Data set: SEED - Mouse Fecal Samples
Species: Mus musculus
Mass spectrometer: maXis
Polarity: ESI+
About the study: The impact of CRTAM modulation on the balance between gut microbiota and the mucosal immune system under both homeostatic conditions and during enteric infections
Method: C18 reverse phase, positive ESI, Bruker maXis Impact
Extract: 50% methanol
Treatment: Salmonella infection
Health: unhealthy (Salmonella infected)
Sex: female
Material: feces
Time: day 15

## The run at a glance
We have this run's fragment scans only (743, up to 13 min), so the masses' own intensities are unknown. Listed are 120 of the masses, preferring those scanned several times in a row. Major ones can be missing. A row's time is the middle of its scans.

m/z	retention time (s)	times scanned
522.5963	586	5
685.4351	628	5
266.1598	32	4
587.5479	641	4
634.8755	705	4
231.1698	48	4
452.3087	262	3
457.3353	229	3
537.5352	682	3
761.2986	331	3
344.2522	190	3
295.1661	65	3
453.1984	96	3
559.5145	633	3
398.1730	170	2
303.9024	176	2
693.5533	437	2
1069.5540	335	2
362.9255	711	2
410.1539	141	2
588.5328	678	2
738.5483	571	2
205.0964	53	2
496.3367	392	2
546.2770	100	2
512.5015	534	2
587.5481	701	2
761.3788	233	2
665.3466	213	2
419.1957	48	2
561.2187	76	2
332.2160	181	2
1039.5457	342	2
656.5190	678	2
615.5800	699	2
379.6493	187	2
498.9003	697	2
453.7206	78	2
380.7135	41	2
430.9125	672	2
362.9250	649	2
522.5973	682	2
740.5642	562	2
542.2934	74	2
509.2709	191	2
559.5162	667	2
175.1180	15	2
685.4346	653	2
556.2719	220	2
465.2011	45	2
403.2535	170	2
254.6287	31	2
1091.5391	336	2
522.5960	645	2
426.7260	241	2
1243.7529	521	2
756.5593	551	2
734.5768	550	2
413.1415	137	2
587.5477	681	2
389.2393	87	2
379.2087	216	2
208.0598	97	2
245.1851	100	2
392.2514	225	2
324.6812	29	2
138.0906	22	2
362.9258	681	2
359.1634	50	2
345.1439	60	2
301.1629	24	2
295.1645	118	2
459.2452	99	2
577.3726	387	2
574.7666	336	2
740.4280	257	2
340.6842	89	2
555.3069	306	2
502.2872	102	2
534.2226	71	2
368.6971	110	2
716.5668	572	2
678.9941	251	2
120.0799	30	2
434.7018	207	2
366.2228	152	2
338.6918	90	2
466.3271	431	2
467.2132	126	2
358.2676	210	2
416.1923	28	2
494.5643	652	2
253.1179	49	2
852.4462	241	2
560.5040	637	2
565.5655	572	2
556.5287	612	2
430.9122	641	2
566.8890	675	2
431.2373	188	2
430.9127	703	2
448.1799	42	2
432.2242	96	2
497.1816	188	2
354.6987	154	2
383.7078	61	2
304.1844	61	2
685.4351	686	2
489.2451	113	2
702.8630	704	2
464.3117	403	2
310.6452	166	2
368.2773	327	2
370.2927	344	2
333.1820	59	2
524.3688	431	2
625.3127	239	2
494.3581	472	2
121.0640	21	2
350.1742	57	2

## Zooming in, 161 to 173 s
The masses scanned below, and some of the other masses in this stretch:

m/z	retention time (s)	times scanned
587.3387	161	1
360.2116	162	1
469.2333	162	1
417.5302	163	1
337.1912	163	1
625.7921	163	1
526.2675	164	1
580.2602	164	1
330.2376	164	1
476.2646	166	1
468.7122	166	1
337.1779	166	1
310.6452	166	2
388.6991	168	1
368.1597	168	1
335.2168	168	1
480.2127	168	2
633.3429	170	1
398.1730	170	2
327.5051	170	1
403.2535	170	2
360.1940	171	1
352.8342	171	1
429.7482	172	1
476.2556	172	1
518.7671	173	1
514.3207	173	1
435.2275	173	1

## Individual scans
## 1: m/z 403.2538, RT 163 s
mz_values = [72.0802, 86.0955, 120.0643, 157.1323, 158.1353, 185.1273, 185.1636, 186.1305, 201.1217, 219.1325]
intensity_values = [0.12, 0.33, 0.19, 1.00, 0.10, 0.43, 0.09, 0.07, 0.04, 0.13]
Ion C18H35N4O6+, likely [M+H]+ of C18H34N4O6; structure open. Confidence 0.95.
Peak assignments: 72.0802: C4H10N+; 86.0955: C5H12N+; 120.0643: C4H10NO3+; 157.1323: C8H17N2O+; 185.1273: C9H17N2O2+; 185.1636: C10H21N2O+; 201.1217: C9H17N2O3+; 219.1325: C9H19N2O4+

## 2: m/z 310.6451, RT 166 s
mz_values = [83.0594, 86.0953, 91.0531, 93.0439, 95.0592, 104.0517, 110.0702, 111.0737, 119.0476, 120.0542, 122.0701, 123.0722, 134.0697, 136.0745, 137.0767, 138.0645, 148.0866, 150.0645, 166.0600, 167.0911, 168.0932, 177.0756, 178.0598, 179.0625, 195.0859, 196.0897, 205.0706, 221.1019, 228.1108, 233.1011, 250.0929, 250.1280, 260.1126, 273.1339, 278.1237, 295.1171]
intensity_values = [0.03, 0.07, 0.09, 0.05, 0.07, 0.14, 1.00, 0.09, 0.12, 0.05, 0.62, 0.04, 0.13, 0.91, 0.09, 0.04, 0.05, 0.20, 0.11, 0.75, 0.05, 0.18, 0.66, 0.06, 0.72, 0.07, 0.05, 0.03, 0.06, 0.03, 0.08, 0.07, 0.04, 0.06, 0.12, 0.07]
Fragments with one fitting formula: 95.0592 C5H7N2+, 93.0439 C5H5N2+, 91.0531 C7H7+, 86.0953 C5H12N+.

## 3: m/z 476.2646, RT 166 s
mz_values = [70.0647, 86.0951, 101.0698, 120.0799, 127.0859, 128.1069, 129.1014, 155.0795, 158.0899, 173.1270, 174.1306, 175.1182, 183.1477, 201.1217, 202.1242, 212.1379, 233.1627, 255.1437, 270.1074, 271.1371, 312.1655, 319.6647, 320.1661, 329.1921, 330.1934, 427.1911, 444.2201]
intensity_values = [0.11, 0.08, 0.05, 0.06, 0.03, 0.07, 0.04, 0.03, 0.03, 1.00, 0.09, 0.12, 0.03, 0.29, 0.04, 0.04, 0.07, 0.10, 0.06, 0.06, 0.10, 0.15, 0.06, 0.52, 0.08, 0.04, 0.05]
Best ion formula, uncertain: C26H38NO7+. The call may need more than this one scan. Some main peaks are unassigned, so the spectrum may be mixed.

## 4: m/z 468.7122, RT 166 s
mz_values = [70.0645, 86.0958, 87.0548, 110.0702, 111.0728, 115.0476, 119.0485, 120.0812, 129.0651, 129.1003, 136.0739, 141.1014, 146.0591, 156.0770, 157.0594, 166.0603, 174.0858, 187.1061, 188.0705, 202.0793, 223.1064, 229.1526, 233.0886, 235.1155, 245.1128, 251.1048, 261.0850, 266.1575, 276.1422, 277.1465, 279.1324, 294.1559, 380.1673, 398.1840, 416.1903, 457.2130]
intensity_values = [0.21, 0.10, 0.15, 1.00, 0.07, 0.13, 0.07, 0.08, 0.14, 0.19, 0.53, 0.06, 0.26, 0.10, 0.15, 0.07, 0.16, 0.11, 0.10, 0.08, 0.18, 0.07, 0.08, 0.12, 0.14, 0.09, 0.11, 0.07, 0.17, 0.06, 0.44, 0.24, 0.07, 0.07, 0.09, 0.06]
Fragments with one fitting formula: 157.0594 C6H9N2O3+, 87.0548 C3H7N2O+, 86.0958 C5H12N+, 70.0645 C4H8N+. Possible markers: 70.0645 (proline immonium).

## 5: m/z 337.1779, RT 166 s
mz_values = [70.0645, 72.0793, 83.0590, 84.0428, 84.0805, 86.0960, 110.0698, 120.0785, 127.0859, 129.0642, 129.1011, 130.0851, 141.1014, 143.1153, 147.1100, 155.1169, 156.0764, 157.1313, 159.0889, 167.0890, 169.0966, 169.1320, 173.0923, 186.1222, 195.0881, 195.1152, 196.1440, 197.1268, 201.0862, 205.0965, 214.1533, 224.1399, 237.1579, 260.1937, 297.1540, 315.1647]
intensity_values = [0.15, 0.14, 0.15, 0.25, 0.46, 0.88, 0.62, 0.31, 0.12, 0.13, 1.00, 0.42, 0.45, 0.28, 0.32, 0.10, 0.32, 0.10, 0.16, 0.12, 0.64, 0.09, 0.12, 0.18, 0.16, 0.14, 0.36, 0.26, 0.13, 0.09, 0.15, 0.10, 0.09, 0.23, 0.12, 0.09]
Fragments with one fitting formula: 129.0642 C5H9N2O2+, 110.0698 C5H8N3+, 86.0960 C5H12N+, 84.0805 C5H10N+, 72.0793 C4H10N+, 70.0645 C4H8N+. Possible markers: 110.0698 (histidine immonium), 86.0960 (leucine or isoleucine immonium), 84.0805 (lysine or pipecolate immonium).

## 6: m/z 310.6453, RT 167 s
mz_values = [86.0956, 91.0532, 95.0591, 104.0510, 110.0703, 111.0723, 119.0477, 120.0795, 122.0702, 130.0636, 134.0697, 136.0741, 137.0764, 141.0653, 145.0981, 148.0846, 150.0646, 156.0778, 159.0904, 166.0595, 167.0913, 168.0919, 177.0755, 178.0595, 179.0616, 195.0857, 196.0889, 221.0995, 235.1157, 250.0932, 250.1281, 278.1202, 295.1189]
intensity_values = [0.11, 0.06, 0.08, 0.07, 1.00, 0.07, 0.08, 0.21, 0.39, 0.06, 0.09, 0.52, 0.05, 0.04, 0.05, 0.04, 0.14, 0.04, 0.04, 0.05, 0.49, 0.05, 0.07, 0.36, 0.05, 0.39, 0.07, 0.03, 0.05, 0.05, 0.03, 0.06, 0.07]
Fragments with one fitting formula: 95.0591 C5H7N2+, 91.0532 C7H7+, 86.0956 C5H12N+.

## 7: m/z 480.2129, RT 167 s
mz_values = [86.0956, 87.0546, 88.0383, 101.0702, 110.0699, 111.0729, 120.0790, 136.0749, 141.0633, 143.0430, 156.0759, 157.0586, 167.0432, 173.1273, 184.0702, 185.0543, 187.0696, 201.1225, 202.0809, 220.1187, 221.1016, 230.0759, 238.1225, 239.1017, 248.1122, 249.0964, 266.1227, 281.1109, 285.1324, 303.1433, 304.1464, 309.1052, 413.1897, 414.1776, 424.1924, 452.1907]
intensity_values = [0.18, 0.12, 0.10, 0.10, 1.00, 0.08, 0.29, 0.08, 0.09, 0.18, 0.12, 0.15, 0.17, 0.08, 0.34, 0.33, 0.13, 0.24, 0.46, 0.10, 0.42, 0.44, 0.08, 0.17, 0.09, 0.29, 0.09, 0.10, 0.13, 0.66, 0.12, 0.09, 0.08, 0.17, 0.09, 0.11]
Fragments with one fitting formula: 143.0430 C5H7N2O3+, 110.0699 C5H8N3+, 101.0702 C4H9N2O+, 88.0383 C3H6NO2+, 87.0546 C3H7N2O+, 86.0956 C5H12N+. Possible markers: 110.0699 (histidine immonium), 86.0956 (leucine or isoleucine immonium).

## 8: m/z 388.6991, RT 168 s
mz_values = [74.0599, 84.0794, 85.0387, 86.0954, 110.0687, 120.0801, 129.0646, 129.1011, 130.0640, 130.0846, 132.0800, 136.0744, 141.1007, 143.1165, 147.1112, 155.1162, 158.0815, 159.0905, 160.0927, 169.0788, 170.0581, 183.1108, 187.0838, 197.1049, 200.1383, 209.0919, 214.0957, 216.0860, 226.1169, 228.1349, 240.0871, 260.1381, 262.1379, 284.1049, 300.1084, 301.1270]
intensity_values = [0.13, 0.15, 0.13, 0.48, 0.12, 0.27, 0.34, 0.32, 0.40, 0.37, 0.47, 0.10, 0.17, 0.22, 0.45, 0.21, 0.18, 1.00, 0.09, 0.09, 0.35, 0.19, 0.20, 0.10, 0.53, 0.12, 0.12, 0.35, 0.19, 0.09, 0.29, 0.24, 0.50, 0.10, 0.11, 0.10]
Fragments with one fitting formula: 159.0905 C10H11N2+, 147.1112 C6H15N2O2+, 132.0800 C9H10N+, 130.0640 C9H8N+, 129.0646 C5H9N2O2+, 86.0954 C5H12N+, 85.0387 C3H5N2O+, 84.0794 C5H10N+, 74.0599 C3H8NO+. Possible markers: 159.0905 (tryptophan immonium), 130.0640 (indole methylene), 86.0954 (leucine or isoleucine immonium).

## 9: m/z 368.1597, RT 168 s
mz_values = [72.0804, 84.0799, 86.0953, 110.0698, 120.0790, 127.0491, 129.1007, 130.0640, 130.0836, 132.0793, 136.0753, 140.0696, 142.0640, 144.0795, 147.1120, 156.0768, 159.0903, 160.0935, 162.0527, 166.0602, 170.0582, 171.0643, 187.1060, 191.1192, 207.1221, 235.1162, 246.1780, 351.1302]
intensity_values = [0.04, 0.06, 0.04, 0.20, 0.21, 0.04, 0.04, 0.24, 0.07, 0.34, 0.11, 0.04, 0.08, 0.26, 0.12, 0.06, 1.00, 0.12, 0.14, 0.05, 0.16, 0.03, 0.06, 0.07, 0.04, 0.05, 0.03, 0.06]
Tentatively Tryptophyltyrosine, NC(Cc1c[nH]c2ccccc12)C(=O)NC(Cc1ccc(O)cc1)C(=O)O or a related isomer (C20H21N3O4, [M+H]+). Confidence 0.67. Likely class: Carboxylic acids and derivatives.
Peak assignments: 72.0804: C4H10N+; 84.0799: C5H10N+; 86.0953: C5H12N+; 110.0698: C5H8N3+; 130.0640: C9H8N+; 132.0793: C9H10N+; 136.0753: C8H10NO+; 142.0640: C10H8N+; 144.0795: C10H10N+; 147.1120: C6H15N2O2+; 159.0903: C10H11N2+; 162.0527: C9H8NO2+; 166.0602: C7H8N3O2+; 170.0582: C11H8NO+; 187.1060: C8H15N2O3+; 351.1302: C20H19N2O4+ (loss of NH3)

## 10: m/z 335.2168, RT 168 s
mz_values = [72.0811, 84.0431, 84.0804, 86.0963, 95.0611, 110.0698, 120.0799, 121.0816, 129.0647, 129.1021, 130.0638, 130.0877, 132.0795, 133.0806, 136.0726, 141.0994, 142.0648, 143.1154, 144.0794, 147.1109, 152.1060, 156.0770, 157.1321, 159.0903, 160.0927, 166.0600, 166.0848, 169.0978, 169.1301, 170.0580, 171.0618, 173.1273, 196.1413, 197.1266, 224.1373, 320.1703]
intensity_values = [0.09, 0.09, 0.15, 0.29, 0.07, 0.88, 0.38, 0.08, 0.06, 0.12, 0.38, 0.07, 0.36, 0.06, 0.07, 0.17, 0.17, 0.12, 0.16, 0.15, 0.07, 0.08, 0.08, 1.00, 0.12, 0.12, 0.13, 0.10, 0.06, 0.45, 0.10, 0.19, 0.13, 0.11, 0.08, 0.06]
Fragments with one fitting formula: 147.1109 C6H15N2O2+, 132.0795 C9H10N+, 130.0638 C9H8N+, 129.1021 C6H13N2O+, 129.0647 C5H9N2O2+, 86.0963 C5H12N+, 84.0804 C5H10N+, 84.0431 C4H6NO+, 72.0811 C4H10N+. Possible markers: 130.0638 (indole methylene), 86.0963 (leucine or isoleucine immonium).

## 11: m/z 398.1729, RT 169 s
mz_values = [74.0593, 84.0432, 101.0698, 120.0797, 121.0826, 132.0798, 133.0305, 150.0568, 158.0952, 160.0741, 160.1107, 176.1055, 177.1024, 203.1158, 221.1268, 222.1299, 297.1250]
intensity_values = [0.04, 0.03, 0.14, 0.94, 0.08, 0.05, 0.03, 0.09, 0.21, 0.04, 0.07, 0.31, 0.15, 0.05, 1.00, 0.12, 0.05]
Tentatively Thr-Phe-Met, CSCCC(NC(=O)C(Cc1ccccc1)NC(=O)C(N)C(C)O)C(=O)O or a related isomer (C18H27N3O5S, [M+H]+). Confidence 0.65.
Peak assignments: 101.0698: C4H9N2O+; 132.0798: C9H10N+; 150.0568: C5H12NO2S+; 158.0952: C11H12N+; 160.0741: C10H10NO+; 160.1107: C11H14N+; 176.1055: C11H14NO+; 203.1158: C12H15N2O+; 221.1268: C12H17N2O2+; 297.1250: C14H21N2O3S+

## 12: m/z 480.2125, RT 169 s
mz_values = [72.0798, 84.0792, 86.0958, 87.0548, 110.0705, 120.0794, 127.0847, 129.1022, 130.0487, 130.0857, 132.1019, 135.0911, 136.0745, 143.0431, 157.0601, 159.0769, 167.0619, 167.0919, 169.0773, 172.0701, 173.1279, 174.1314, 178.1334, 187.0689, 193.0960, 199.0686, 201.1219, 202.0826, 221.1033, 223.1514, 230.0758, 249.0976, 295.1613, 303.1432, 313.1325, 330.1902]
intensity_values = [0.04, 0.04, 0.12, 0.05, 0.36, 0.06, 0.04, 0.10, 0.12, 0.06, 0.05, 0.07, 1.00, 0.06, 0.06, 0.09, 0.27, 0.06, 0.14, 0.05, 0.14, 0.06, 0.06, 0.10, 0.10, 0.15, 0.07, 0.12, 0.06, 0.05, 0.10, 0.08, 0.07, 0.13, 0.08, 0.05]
Fragments with one fitting formula: 143.0431 C5H7N2O3+, 130.0857 C6H12NO2+, 130.0487 C5H8NO3+, 129.1022 C6H13N2O+, 86.0958 C5H12N+.

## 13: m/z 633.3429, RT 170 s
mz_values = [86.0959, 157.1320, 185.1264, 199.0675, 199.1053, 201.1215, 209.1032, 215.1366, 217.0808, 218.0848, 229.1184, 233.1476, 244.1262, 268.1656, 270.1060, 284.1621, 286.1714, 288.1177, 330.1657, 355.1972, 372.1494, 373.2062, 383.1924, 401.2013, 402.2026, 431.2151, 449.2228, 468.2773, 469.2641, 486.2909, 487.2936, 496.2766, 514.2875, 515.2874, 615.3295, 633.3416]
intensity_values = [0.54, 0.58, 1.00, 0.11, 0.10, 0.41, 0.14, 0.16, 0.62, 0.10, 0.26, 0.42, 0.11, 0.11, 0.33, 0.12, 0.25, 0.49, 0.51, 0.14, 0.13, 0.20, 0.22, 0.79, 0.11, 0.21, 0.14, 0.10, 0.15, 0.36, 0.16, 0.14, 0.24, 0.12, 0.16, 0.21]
Ion C27H49N6O11+, likely [M+H]+ of C27H48N6O11; structure open. Confidence 0.98.
Peak assignments: 86.0959: C5H12N+; 157.1320: C8H17N2O+; 185.1264: C9H17N2O2+; 199.1053: C9H15N2O3+; 201.1215: C9H17N2O3+; 215.1366: C10H19N2O3+; 229.1184: C11H13N6+; 244.1262: C10H18N3O4+; 270.1060: C11H16N3O5+; 284.1621: C18H22NO2+; 286.1714: C8H24N5O6+; 288.1177: C11H18N3O6+; 383.1924: C19H29NO7+•; 449.2228: C18H33N4O9+; 515.2874: C20H43N4O11+; 615.3295: C27H47N6O10+ (loss of H2O); 633.3416: precursor

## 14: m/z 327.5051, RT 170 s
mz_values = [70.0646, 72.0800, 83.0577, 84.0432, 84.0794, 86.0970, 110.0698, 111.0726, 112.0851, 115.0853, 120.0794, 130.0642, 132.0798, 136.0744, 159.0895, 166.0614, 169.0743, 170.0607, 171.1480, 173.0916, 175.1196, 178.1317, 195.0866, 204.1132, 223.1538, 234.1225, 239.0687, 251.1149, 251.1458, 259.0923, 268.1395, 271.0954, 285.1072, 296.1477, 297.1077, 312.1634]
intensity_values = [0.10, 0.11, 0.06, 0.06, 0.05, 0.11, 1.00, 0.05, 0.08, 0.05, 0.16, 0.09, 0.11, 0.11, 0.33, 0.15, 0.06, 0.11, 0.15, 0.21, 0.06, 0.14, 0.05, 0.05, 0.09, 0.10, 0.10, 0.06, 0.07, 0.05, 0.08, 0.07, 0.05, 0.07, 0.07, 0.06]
Fragments with one fitting formula: 115.0853 C5H11N2O+, 110.0698 C5H8N3+, 84.0794 C5H10N+, 84.0432 C4H6NO+, 72.0800 C4H10N+, 70.0646 C4H8N+. Possible markers: 110.0698 (histidine immonium).

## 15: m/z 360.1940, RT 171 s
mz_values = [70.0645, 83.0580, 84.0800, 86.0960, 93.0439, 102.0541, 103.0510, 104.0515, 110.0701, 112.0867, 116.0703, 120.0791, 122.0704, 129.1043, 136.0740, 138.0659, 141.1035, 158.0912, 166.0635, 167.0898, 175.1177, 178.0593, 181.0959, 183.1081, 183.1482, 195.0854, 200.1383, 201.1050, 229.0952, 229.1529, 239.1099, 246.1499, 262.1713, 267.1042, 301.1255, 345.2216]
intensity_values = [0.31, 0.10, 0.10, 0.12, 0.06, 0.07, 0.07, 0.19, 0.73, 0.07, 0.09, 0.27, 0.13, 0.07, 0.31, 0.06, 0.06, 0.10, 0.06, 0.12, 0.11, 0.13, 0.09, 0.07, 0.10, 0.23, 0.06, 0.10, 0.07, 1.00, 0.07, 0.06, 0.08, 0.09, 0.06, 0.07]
Best ion formula, uncertain: C16H30N3O4S+. Confidence 0.61.
Peak assignments: 70.0645: C4H8N+; 84.0800: C5H10N+; 86.0960: C5H12N+; 93.0439: C5H5N2+; 102.0541: C4H8NO2+; 104.0515: C4H10NS+; 110.0701: C5H8N3+; 112.0867: C5H10N3+; 116.0703: C5H10NO2+; 122.0704: C6H8N3+; 136.0740: C8H10NO+; 138.0659: C6H8N3O+; 158.0912: C6H12N3O2+; 178.0593: C8H8N3O2+; 181.0959: C9H13N2O2+; 183.1482: C10H19N2O+; 200.1383: C9H18N3O2+; 201.1050: C9H17N2OS+; 229.1529: C11H21N2O3+; 239.1099: C13H19O2S+; 246.1499: C12H24NO2S+; 267.1042: C14H19O3S+
Ranked candidates for C16H29N3O4S [M+H]+: Met-Pro-Ile, CCC(C)C(NC(=O)C1CCCN1C(=O)C(N)CCSC)C(=O)O 0.40; Met-Pro-Leu, CSCCC(N)C(=O)N1CCCC1C(=O)NC(CC(C)C)C(=O)O 0.06; something else 0.54

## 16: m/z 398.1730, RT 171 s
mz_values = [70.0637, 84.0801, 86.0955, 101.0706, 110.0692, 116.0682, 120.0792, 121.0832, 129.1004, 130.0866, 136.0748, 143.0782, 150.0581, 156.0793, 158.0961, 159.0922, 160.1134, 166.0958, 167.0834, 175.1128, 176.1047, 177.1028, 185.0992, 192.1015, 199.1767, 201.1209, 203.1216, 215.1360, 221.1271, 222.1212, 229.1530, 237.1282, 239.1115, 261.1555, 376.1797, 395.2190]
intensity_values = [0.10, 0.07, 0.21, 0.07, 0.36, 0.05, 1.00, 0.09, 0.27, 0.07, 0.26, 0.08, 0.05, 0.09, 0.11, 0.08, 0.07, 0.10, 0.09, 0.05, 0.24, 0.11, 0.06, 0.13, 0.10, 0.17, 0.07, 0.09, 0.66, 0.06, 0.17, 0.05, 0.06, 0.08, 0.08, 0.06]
Tentatively Thr-Phe-Met, CSCCC(NC(=O)C(Cc1ccccc1)NC(=O)C(N)C(C)O)C(=O)O or a related isomer (C18H27N3O5S, [M+H]+). Confidence 0.62.
Peak assignments: 70.0637: C4H8N+; 84.0801: C5H10N+; 86.0955: C5H12N+; 101.0706: C4H9N2O+; 129.1004: C6H13N2O+; 136.0748: C8H10NO+; 150.0581: C5H12NO2S+; 156.0793: C11H10N+; 158.0961: C11H12N+; 160.1134: C8H18NS+; 166.0958: C8H12N3O+; 175.1128: C9H19OS+; 176.1047: C11H14NO+; 185.0992: C10H17OS+; 192.1015: C11H14NO2+; 201.1209: C9H17N2O3+; 215.1360: C10H19N2O3+; 221.1271: C12H17N2O2+; 222.1212: C11H16N3O2+; 229.1530: C11H21N2O3+; 237.1282: C14H21OS+

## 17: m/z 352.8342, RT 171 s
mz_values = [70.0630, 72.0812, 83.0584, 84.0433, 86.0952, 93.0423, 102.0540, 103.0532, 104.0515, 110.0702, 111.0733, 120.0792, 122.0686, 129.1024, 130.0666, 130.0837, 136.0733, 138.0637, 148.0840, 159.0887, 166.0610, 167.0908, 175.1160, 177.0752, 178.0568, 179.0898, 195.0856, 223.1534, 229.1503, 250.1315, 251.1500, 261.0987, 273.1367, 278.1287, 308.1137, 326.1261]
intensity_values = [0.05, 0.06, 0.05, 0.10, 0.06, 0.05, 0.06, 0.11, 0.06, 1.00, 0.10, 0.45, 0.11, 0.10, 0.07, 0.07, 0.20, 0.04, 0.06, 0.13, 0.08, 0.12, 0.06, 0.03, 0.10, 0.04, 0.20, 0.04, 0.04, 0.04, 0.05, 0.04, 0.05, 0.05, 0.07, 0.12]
Fragments with one fitting formula: 129.1024 C6H13N2O+, 103.0532 C8H7+, 102.0540 C4H8NO2+, 86.0952 C5H12N+, 84.0433 C4H6NO+, 72.0812 C4H10N+.

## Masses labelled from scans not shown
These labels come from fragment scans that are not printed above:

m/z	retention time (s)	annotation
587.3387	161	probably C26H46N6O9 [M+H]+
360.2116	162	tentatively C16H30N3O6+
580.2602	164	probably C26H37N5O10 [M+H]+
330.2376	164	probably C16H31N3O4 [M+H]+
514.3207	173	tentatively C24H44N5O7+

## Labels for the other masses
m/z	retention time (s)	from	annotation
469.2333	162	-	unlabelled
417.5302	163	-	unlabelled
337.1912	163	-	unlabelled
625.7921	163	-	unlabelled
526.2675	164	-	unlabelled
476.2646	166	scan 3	tentatively C26H38NO7+ (the spectrum may be mixed)
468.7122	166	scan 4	unlabelled
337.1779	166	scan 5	unlabelled
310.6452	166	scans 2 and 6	unlabelled
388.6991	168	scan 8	unlabelled
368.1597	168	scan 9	tentatively Tryptophyltyrosine or an isomer, C20H21N3O4 [M+H]+
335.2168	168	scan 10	unlabelled
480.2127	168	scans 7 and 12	unlabelled
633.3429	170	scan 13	probably C27H48N6O11 [M+H]+
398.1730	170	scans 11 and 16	tentatively Thr-Phe-Met or an isomer, C18H27N3O5S [M+H]+
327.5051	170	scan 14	unlabelled
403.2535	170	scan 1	probably C18H34N4O6 [M+H]+
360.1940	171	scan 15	tentatively C16H30N3O4S+
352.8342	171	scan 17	unlabelled
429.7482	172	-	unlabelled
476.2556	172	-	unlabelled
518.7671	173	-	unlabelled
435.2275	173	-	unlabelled